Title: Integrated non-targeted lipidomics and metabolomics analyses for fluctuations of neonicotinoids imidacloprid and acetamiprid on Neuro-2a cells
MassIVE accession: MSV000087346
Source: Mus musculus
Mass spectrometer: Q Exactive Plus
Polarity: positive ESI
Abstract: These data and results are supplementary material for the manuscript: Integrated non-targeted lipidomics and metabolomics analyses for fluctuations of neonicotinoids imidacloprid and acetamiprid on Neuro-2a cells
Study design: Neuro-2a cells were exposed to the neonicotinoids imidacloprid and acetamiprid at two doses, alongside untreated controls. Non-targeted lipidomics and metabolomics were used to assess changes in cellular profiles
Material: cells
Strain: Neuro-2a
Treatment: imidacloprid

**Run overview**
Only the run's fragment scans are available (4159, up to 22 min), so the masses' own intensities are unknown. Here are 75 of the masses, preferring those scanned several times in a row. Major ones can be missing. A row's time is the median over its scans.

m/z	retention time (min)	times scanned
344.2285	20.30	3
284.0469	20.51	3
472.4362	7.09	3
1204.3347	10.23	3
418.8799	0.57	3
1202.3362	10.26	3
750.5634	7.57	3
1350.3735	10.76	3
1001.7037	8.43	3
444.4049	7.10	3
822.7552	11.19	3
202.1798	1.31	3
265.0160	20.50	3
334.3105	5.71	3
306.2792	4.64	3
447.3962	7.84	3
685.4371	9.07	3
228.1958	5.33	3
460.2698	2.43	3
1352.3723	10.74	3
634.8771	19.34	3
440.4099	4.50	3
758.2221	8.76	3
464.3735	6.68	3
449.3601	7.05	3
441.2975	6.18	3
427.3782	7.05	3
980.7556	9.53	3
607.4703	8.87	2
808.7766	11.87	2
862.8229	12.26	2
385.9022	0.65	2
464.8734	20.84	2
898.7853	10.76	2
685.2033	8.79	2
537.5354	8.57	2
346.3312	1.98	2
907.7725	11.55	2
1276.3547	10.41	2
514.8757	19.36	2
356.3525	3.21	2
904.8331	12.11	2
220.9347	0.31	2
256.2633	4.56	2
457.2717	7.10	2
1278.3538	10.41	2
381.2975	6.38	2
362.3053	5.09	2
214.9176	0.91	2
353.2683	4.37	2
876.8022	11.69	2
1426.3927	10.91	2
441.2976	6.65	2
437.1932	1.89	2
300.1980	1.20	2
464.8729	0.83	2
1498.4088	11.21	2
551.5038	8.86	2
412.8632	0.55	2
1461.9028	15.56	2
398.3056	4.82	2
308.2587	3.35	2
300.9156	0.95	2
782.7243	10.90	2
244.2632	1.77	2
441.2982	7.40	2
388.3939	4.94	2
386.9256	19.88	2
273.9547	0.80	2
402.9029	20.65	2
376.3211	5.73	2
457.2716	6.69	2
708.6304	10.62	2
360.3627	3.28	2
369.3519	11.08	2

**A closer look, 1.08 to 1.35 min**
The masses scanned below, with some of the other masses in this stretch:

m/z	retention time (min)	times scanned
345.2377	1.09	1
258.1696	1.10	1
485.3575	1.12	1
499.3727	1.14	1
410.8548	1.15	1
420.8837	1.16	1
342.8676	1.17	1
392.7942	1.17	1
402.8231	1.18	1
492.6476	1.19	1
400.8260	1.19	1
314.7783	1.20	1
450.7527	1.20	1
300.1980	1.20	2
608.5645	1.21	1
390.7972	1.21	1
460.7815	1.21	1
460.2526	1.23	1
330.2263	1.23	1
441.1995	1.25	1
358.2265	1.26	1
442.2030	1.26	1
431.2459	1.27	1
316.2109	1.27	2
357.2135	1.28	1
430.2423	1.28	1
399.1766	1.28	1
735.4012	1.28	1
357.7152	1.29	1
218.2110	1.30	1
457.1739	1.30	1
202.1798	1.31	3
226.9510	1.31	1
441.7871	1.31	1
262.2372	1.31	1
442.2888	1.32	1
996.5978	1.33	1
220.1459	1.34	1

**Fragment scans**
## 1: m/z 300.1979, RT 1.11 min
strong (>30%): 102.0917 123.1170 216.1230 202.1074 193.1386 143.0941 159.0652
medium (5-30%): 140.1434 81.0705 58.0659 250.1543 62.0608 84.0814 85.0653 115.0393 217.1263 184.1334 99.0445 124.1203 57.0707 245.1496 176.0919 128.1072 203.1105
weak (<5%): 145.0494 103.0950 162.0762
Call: By mass alone: 140.1434 C9H18N+, 102.0917 C5H12NO+, 99.0445 C5H7O2+, 85.0653 C5H9O+, 84.0814 C5H10N+, 81.0705 C6H9+, 62.0608 C2H8NO+, 58.0659 C3H8N+, 57.0707 C4H9+.

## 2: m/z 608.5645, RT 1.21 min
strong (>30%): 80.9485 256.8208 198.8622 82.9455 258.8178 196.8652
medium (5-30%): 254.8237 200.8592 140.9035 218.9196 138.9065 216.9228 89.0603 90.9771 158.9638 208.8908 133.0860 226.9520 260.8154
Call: Likely inorganic or metal-containing ion.

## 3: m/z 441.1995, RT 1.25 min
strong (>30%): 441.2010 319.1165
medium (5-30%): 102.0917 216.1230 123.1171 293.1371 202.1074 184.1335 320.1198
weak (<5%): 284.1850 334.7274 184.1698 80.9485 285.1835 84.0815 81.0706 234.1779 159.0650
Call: By mass alone: 102.0917 C5H12NO+, 84.0815 C5H10N+, 81.0706 C6H9+.

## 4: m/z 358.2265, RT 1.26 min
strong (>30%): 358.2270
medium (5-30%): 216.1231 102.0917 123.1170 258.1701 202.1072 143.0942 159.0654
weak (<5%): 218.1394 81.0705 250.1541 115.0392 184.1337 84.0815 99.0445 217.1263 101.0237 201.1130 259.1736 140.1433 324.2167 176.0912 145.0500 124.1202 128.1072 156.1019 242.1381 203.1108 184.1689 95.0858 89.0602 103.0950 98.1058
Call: By mass alone: 140.1433 C9H18N+, 115.0392 C5H7O3+, 102.0917 C5H12NO+, 101.0237 C4H5O3+, 99.0445 C5H7O2+, 84.0815 C5H10N+, 81.0705 C6H9+.

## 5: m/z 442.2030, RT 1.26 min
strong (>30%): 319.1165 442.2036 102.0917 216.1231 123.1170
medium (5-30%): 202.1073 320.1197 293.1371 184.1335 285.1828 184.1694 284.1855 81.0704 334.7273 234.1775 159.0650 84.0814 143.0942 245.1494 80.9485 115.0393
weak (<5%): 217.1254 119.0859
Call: By mass alone: 115.0393 C5H7O3+, 102.0917 C5H12NO+, 84.0814 C5H10N+, 81.0704 C6H9+.

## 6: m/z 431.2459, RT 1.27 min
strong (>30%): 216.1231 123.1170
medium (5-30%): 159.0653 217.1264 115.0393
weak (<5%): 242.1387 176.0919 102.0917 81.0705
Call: Tentative composition C21H36NO8+. The selected precursor is its M+1 isotope peak.

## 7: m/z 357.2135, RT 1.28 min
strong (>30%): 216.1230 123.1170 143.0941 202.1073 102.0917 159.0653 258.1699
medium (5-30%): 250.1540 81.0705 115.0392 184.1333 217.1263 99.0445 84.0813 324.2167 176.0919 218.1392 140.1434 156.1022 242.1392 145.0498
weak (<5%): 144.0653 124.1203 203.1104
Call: Reads as magnesium adduct ion (MgC17H34N2O2Cl+).

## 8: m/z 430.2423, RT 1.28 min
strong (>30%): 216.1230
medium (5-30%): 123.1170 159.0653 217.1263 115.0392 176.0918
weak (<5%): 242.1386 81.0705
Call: Likely COC(=O)CCC(=O)OCCN1C(C)(C)CC(OC(=O)CCC(=O)OC)CC1(C)C (C21H35NO8, [M+H]+). Likely class: Carboxylic acids and derivatives.
Peaks: 81.0705 C6H9+ | 115.0392 C5H7O3+ | 159.0653 C7H11O4+ | 176.0918 C7H14NO4+ | 216.1230 C10H18NO4+ | 242.1386 C12H20NO4+ (C9H16O4 lost)
Candidates for C21H35NO8 [M+H]+, with the chance of each: COC(=O)CCC(=O)OCCN1C(C)(C)CC(OC(=O)CCC(=O)OC)CC1(C)C, p=0.78 | not listed, p=0.22

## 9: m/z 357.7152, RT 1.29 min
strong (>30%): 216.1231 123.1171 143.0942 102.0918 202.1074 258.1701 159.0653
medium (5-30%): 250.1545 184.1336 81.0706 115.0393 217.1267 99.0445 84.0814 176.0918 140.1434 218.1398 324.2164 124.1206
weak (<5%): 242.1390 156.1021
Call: By mass alone: 140.1434 C9H18N+, 115.0393 C5H7O3+, 102.0918 C5H12NO+, 99.0445 C5H7O2+, 84.0814 C5H10N+, 81.0706 C6H9+.

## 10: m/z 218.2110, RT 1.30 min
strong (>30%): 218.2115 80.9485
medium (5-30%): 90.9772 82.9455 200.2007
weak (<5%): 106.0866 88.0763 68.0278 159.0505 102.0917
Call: Tentative composition C12H28NO2+. The call may need more than this one scan.

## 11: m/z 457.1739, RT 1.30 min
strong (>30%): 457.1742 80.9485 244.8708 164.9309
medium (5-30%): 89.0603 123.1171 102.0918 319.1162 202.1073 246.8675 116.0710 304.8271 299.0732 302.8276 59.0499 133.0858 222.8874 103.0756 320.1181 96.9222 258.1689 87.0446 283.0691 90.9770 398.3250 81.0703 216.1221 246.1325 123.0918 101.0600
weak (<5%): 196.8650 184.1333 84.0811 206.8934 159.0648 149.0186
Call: By mass alone: 123.0918 C7H11N2+, 116.0710 C5H10NO2+, 103.0756 C5H11O2+, 102.0918 C5H12NO+, 101.0600 C5H9O2+, 89.0603 C4H9O2+, 87.0446 C4H7O2+, 84.0811 C5H10N+, 81.0703 C6H9+, 59.0499 C3H7O+.

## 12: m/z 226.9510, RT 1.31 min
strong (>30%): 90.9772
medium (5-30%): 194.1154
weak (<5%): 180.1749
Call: Likely salt cluster ion.

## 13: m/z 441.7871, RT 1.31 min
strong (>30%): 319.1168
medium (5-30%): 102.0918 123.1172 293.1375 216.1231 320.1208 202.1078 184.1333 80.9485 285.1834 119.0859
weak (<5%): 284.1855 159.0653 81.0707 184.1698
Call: By mass alone: 119.0859 C9H11+, 102.0918 C5H12NO+.

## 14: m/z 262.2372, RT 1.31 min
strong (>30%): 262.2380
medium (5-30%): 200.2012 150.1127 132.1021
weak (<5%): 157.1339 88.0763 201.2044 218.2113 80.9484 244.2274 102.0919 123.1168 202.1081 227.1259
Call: Ion C14H32NO3+, likely [M+H]+ of C14H31NO3; structure open.
Peaks: 88.0763 C4H10NO+ (C10H22O2 lost) | 102.0919 C5H12NO+ (C9H20O2 lost) | 132.1021 C6H14NO2+ (C8H18O lost) | 150.1127 C6H16NO3+ (C8H16 lost) | 200.2012 C12H26NO+ (C2H6O2 lost) | 218.2113 C12H28NO2+ (C2H4O lost) | 244.2274 C14H30NO2+ (H2O lost) | 262.2380 C14H32NO3+ (precursor)
Candidates for C14H31NO3 [M+H]+, with the chance of each: 2-[2-(2-hydroxyethoxy)ethyl-octylamino]ethanol, CCCCCCCCN(CCO)CCOCCO, p=0.13 | not listed, p=0.87

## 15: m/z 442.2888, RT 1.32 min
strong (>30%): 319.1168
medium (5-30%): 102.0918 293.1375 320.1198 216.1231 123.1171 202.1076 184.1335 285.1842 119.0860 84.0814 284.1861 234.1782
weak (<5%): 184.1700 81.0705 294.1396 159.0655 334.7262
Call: By mass alone: 119.0860 C9H11+, 102.0918 C5H12NO+, 84.0814 C5H10N+.

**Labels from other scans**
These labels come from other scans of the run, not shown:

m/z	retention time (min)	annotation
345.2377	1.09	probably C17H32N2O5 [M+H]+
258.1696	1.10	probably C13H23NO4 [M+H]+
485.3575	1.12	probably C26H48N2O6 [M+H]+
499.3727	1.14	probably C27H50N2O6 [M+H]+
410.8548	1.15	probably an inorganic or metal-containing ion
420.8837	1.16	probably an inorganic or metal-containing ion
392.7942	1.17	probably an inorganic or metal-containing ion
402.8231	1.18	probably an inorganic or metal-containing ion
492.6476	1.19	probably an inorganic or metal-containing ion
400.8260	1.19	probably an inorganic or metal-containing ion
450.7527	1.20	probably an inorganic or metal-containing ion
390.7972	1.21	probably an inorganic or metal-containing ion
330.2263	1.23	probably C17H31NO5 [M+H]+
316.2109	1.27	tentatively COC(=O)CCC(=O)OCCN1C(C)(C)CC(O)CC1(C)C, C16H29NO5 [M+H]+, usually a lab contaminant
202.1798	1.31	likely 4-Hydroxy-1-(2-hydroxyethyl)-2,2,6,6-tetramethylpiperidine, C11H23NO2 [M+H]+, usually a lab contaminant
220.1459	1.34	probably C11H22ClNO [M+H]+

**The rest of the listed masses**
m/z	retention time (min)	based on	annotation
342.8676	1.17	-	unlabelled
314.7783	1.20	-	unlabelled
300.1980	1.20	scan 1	unlabelled
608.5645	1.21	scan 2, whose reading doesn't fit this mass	unlabelled
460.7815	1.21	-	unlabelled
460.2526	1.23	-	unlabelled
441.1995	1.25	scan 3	unlabelled
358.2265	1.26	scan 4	unlabelled
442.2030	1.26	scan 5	unlabelled
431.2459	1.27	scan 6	perhaps an isotope peak of C21H36NO8+
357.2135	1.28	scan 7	probably a magnesium adduct ion
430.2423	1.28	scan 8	likely COC(=O)CCC(=O)OCCN1C(C)(C)CC(OC(=O)CCC(=O)OC)CC1(C)C, C21H35NO8 [M+H]+, usually a lab contaminant
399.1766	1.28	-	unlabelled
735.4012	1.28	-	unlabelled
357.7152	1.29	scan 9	unlabelled
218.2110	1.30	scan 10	tentatively C12H28NO2+
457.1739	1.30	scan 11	unlabelled
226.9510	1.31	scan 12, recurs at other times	probably a salt cluster ion (perhaps background, or a peak's tail)
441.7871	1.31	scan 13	unlabelled
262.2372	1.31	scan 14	probably C14H31NO3 [M+H]+
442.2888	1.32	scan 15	unlabelled
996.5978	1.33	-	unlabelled